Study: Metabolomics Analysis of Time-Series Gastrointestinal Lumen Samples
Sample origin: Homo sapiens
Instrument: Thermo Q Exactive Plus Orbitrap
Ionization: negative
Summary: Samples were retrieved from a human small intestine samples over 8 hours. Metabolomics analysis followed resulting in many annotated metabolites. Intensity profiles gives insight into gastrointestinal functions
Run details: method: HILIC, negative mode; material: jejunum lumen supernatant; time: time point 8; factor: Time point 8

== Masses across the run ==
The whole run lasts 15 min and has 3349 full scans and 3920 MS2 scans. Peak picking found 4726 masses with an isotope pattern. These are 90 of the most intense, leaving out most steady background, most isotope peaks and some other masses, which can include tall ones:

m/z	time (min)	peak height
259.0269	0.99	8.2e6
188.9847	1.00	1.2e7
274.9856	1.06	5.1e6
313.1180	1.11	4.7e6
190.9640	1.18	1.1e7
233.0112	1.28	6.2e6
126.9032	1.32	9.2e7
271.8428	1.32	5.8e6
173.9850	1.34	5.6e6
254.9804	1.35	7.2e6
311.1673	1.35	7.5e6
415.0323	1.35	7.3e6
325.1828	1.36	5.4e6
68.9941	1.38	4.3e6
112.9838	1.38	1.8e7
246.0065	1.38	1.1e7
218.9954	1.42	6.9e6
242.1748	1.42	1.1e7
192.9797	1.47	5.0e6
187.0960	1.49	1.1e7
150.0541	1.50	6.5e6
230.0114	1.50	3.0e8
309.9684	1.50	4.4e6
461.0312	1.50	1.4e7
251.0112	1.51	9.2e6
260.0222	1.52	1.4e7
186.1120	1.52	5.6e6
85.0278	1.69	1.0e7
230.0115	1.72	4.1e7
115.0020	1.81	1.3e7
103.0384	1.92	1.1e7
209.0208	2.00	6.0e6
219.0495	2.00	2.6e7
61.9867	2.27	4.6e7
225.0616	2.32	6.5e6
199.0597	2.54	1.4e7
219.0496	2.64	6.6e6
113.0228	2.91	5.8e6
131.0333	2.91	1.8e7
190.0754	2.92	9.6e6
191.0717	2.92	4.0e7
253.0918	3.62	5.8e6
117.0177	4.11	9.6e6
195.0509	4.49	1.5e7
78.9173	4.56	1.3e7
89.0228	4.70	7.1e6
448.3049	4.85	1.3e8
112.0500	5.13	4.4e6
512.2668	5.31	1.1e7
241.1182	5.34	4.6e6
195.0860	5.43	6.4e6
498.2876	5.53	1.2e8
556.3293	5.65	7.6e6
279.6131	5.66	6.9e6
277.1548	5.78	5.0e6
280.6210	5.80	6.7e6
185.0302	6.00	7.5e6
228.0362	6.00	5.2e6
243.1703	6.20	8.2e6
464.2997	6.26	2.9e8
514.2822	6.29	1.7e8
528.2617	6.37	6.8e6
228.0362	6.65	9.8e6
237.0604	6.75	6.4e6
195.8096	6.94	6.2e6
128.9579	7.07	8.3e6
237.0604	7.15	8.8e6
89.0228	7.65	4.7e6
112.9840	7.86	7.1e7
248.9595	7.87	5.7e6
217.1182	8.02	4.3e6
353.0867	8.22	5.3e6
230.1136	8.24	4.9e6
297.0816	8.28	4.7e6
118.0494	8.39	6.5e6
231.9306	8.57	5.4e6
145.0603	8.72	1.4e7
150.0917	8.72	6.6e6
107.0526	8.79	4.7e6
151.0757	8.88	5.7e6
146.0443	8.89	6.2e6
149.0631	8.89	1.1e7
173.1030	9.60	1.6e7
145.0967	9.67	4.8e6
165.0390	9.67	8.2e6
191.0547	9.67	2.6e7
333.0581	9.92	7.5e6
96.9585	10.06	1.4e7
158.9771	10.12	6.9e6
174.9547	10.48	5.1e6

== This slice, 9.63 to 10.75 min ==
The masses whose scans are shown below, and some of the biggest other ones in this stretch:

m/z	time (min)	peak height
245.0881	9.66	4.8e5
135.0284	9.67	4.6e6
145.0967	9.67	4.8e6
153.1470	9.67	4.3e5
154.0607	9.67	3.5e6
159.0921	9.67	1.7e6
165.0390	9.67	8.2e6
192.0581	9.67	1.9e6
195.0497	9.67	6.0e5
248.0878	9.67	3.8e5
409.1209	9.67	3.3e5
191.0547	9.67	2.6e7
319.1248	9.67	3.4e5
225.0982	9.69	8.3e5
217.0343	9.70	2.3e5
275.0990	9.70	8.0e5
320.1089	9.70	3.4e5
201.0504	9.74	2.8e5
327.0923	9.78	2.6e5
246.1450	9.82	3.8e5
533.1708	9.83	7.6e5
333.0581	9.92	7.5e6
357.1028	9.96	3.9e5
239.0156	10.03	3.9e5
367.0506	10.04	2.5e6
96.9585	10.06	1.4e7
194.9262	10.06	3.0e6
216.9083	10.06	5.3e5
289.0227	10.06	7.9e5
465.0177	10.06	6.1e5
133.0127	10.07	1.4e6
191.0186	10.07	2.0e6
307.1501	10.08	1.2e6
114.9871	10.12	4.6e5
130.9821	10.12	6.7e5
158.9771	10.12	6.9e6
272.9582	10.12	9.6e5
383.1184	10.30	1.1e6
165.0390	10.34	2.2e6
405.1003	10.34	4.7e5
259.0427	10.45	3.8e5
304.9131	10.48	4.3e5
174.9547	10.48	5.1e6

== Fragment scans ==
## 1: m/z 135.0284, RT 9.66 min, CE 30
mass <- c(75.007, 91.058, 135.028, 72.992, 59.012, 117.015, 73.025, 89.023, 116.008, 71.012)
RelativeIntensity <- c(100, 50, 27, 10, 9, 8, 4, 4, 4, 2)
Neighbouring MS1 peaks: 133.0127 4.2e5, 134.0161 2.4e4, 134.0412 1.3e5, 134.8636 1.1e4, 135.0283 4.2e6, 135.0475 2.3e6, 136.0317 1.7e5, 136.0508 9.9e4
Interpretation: Threonic acid, C4H8O5, [M-H]-, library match (level 2). SMILES O=C(O)C(O)C(O)CO. (Organooxygen compounds).
Peak assignments:
59.012 C2H3O2- acetate or sugar cross-ring ion
71.012 C3H3O2- (CH2O2 + H2O lost)
72.992 C2HO3- (C2H6O2 lost)
75.007 C2H3O3- (C2H4O2 lost)
89.023 C3H5O3- (CH2O2 lost)
135.028 C4H7O5- (precursor)

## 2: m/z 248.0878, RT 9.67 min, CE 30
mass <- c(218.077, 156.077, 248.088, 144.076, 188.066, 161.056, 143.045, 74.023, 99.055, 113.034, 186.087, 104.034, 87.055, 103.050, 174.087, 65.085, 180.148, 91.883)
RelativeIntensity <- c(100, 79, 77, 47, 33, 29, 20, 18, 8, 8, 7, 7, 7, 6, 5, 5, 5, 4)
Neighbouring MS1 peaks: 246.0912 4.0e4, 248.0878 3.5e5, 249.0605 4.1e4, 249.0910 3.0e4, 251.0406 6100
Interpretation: Ion formula C8H14N3O6-; adduct and structure open. Likely class: Polypeptides.
Peak assignments:
74.023 C2H4NO2-
87.055 C3H7N2O-
99.055 C4H7N2O-
103.050 C3H7N2O2-
104.034 C3H6NO3-
113.034 C4H5N2O2-
143.045 C5H7N2O3-
144.076 C5H10N3O2-
156.077 C6H10N3O2- (C2H4O4 lost)
161.056 C5H9N2O4- (C3H5NO2 lost)
174.087 C6H12N3O3- (C2H2O3 lost)
186.087 C7H12N3O3- (CH2O3 lost)
188.066 C6H10N3O4- (C2H4O2 lost)
218.077 C7H12N3O5- (CH2O lost)
248.088 C8H14N3O6- (precursor)

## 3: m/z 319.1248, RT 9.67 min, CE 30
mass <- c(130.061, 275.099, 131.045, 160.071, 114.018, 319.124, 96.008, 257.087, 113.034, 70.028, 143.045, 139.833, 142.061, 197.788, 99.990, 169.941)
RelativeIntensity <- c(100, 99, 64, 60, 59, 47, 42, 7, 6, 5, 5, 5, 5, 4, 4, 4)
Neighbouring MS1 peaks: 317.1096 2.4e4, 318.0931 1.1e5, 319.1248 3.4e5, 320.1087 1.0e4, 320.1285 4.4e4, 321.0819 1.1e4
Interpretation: C11H19N4O7-; most likely C11H20N4O7 as [M-H]-. No structure assigned. Likely class: Polypeptides.
Structure candidates for C11H20N4O7 [M-H]-, most likely first:
Ser-Thr-Asn, CC(O)C(NC(=O)C(N)CO)C(=O)NC(CC(N)=O)C(=O)O, p=0.44
Thr-Ser-Asn, CC(O)C(N)C(=O)NC(CO)C(=O)NC(CC(N)=O)C(=O)O, p=0.04
something else, p=0.52
Peak assignments:
96.008 C4H2NO2-
113.034 C4H5N2O2-
114.018 C4H4NO3-
130.061 C4H8N3O2-
131.045 C4H7N2O3-
142.061 C5H8N3O2-
143.045 C5H7N2O3-
160.071 C5H10N3O3-
257.087 C9H13N4O5- (C2H6O2 lost)
319.124 C11H19N4O7- (precursor)

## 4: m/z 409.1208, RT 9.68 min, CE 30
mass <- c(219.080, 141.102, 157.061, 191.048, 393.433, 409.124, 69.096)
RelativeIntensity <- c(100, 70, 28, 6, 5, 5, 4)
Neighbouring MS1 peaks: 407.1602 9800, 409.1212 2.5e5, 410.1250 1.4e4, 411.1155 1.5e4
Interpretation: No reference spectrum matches. Candidate ion formulas, none certain: C22H21N2O4S- 0.13; C18H21N2O9- 0.12.

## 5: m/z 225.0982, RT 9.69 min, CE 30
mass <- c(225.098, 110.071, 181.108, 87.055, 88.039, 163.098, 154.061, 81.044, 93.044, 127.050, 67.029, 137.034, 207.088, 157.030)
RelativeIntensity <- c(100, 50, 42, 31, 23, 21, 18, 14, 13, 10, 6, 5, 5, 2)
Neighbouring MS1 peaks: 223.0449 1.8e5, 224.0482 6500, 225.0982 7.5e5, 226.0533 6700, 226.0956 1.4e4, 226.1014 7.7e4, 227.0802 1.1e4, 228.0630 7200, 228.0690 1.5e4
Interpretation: C9H13N4O3-; most likely C9H14N4O3 as [M-H]-. No structure assigned. Likely class: Carboxylic acids and derivatives.
Structure candidates for C9H14N4O3 [M-H]-, most likely first:
Alanylhistidine, CC(N)C(=O)NC(Cc1cnc[nH]1)C(=O)O, p=0.42
Carnosine, NCCC(=O)NC(Cc1cnc[nH]1)C(=O)O, p=0.34
something else, p=0.24
Peak assignments:
67.029 C3H3N2-
81.044 C4H5N2-
87.055 C3H7N2O-
88.039 C3H6NO2-
93.044 C5H5N2-
110.071 C5H8N3-
127.050 C5H7N2O2- (C4H6N2O lost)
137.034 C6H5N2O2- (C3H8N2O lost)
154.061 C6H8N3O2- (C3H5NO lost)
163.098 C8H11N4- (CH2O3 lost)
181.108 C8H13N4O- (CO2 lost)
207.088 C9H11N4O2- (H2O lost)
225.098 C9H13N4O3- (precursor)

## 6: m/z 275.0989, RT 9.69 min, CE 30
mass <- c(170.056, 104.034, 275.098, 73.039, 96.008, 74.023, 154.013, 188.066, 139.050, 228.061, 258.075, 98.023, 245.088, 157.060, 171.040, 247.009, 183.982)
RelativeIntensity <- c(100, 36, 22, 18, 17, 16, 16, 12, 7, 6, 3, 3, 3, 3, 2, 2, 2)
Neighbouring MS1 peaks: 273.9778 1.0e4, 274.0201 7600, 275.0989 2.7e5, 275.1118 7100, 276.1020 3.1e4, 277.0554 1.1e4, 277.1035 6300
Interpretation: Ion formula C9H15N4O6-; adduct and structure open. Likely class: Polypeptides.
Peak assignments:
73.039 C2H5N2O-
74.023 C2H4NO2-
96.008 C4H2NO2-
104.034 C3H6NO3-
139.050 C6H7N2O2-
154.013 C6H4NO4-
170.056 C6H8N3O3-
188.066 C6H10N3O4- (C3H5NO2 lost)
228.061 C8H10N3O5- (CH5NO lost)
275.098 C9H15N4O6- (precursor)

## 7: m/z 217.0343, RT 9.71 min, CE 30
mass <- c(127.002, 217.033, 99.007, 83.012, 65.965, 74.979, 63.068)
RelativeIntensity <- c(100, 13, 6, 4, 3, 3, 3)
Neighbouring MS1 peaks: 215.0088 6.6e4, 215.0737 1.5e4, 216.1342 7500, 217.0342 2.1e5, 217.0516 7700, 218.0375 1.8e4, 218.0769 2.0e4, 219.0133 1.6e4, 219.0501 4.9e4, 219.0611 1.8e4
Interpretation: Ion formula C8H9O7-; adduct and structure open.
Structure candidates for C8H10O7 [M-H]-, most likely first:
3-ethoxycarbonyl-3-hydroxy-5-oxooxolane-2-carboxylic acid, CCOC(=O)C1(O)CC(=O)OC1C(=O)O, p=0.13
CCOC(=O)C(O)C1OC(=O)C(O)=C1O, p=0.04
CC(=O)C1(O)c2ooc2OC(CO)C1O, p=0.04
something else, p=0.79
Peak assignments:
99.007 C4H3O3-
127.002 C5H3O4- (C3H6O3 lost)
217.033 C8H9O7- (precursor)

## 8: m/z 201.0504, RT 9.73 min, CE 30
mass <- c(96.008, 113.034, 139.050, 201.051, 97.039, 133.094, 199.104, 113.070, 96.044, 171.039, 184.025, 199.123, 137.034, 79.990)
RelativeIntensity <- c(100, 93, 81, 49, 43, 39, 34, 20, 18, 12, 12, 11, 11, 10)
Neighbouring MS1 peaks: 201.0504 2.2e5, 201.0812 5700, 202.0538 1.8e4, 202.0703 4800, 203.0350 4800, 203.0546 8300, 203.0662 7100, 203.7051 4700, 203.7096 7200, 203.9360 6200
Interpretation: Tentative composition C7H9N2O5-.
Peak assignments:
96.008 C4H2NO2-
96.044 C5H6NO-
97.039 C4H5N2O-
113.034 C4H5N2O2- (C3H4O3 lost)
113.070 C5H9N2O- (C2O4 lost)
137.034 C6H5N2O2- (CH2O2 + H2O lost)
139.050 C6H7N2O2- (CH2O3 lost)
171.039 C6H7N2O4- (CH2O lost)
201.051 C7H9N2O5- (precursor)

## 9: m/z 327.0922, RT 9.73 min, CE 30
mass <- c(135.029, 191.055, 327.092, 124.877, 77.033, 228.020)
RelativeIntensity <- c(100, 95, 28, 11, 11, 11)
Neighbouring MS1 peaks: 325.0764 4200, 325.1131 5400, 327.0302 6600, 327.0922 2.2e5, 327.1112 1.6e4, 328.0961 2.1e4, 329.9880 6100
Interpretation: Tentative composition C11H19O11-.
Peak assignments:
135.029 C4H7O5-
191.055 C7H11O6-
327.092 C11H19O11- (precursor)

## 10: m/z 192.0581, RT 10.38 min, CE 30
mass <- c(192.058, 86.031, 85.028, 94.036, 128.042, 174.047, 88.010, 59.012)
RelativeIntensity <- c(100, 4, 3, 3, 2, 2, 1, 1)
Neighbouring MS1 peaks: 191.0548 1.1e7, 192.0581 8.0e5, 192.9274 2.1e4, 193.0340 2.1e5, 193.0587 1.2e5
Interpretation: Ion formula C7H11O6-; adduct and structure open. What was isolated is the M+1 isotope of that ion.

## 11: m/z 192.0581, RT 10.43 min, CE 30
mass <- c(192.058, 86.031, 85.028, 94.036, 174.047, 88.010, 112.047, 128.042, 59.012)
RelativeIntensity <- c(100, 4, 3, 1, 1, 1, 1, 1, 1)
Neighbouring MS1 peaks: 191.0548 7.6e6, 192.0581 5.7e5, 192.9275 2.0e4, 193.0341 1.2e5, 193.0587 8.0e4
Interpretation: Ion formula C7H11O6-; adduct and structure open. What was isolated is the M+1 isotope of that ion.

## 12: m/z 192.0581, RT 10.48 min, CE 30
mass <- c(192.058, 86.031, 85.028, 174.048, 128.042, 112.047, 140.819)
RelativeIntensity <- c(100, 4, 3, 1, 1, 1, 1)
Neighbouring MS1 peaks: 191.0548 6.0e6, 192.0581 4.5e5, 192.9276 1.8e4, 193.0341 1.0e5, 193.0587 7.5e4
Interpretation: Tentative composition C7H11O6-. What was isolated is the M+1 isotope of that ion.

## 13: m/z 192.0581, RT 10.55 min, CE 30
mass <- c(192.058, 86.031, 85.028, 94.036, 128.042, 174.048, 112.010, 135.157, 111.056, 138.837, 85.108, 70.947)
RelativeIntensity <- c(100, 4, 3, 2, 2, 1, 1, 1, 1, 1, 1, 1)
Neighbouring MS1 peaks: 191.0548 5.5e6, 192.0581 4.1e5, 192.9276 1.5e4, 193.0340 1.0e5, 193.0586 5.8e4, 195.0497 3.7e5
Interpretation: Ion formula C7H11O6-; adduct and structure open. What was isolated is the M+1 isotope of that ion.

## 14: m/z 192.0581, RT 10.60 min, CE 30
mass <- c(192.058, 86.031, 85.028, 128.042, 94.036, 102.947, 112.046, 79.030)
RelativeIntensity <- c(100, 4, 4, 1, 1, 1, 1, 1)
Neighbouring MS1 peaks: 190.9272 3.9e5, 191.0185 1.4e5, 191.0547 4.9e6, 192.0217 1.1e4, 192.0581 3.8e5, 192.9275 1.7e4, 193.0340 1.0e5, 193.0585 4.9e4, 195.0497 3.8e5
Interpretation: Tentative composition C7H11O6-. What was isolated is the M+1 isotope of that ion.

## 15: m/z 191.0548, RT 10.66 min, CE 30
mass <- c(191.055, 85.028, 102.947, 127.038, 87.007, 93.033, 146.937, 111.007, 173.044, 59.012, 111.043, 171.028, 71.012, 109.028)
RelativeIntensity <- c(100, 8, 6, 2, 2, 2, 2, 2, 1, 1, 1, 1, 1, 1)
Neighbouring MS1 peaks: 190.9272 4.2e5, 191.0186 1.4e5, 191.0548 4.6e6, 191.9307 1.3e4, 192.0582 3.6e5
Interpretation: [M-H]- of C7H12O6, probably Quinic acid, O=C(O)C1(O)CC(O)C(O)C(O)C1. Likely class: Organooxygen compounds.
Structure candidates for C7H12O6 [M-H]-, most likely first:
Quinic acid, O=C(O)C1(O)CC(O)C(O)C(O)C1, p=0.88
something else, p=0.12
Peak assignments:
59.012 C2H3O2- acetate or sugar cross-ring ion
71.012 C3H3O2-
85.028 C4H5O2-
87.007 C3H3O3-
93.033 C6H5O-
109.028 C6H5O2-
111.007 C5H3O3-
111.043 C6H7O2- (CH4O4 lost)
127.038 C6H7O3- (CH2O2 + H2O lost)
173.044 C7H9O5- (H2O lost)
191.055 C7H11O6- (precursor)

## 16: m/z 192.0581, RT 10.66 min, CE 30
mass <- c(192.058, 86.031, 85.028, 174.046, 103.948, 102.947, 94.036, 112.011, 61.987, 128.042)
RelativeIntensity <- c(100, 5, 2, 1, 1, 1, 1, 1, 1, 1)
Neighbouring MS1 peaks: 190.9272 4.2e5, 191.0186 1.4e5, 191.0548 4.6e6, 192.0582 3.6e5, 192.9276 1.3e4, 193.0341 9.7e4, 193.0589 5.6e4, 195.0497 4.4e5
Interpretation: Ion formula C7H11O6-; adduct and structure open. What was isolated is the M+1 isotope of that ion.

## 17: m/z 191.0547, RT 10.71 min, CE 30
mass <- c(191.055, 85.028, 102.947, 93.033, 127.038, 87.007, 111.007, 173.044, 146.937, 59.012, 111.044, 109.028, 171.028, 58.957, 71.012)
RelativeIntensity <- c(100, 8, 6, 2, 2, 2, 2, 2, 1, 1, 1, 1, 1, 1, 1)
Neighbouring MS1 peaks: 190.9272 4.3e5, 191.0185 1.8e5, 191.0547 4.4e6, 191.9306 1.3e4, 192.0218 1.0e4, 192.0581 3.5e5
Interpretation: [M-H]- of C7H12O6, probably Quinic acid, O=C(O)C1(O)CC(O)C(O)C(O)C1. Likely class: Organooxygen compounds.
Structure candidates for C7H12O6 [M-H]-, most likely first:
Quinic acid, O=C(O)C1(O)CC(O)C(O)C(O)C1, p=0.89
something else, p=0.11
Peak assignments:
59.012 C2H3O2- acetate or sugar cross-ring ion
71.012 C3H3O2-
85.028 C4H5O2-
87.007 C3H3O3-
93.033 C6H5O-
109.028 C6H5O2-
111.007 C5H3O3-
111.044 C6H7O2- (CH4O4 lost)
127.038 C6H7O3- (CH2O2 + H2O lost)
173.044 C7H9O5- (H2O lost)
191.055 C7H11O6- (precursor)

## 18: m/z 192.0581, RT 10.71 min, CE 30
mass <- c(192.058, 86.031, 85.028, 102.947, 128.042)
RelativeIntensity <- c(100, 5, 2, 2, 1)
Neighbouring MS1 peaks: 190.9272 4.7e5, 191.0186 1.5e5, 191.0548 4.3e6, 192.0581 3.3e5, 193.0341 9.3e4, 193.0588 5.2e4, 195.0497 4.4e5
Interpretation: Ion formula C7H11O6-; adduct and structure open. What was isolated is the M+1 isotope of that ion.

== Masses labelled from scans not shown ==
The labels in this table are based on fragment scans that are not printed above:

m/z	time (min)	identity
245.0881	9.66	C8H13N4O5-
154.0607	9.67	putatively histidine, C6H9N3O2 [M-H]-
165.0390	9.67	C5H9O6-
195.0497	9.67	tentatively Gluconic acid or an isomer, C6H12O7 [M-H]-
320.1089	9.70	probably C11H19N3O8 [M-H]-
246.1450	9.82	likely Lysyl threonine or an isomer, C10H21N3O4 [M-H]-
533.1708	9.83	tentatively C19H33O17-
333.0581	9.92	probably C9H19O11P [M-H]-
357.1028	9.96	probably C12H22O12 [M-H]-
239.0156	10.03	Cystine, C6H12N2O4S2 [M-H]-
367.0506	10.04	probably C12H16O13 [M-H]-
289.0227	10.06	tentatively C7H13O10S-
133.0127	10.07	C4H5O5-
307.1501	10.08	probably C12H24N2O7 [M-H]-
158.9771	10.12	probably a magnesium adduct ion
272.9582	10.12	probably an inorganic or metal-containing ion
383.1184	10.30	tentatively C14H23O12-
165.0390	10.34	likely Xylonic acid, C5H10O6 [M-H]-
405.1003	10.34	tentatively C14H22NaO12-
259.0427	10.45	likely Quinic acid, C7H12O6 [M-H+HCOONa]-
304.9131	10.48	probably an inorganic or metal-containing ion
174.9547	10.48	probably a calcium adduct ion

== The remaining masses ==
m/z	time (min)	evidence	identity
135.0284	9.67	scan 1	putatively Threonic acid, C4H8O5 [M-H]-
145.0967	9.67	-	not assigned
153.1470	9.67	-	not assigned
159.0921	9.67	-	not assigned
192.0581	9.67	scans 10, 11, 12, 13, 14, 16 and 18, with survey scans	probably an isotope peak of 191.0547
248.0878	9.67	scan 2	C8H14N3O6-
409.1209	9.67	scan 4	not assigned
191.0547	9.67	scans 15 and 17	likely Quinic acid, C7H12O6 [M-H]-
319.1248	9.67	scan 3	probably C11H20N4O7 [M-H]-
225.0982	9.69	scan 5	probably C9H14N4O3 [M-H]-
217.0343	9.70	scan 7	C8H9O7-
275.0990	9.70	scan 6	C9H15N4O6-
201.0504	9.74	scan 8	tentatively C7H9N2O5-
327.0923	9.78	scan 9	tentatively C11H19O11-
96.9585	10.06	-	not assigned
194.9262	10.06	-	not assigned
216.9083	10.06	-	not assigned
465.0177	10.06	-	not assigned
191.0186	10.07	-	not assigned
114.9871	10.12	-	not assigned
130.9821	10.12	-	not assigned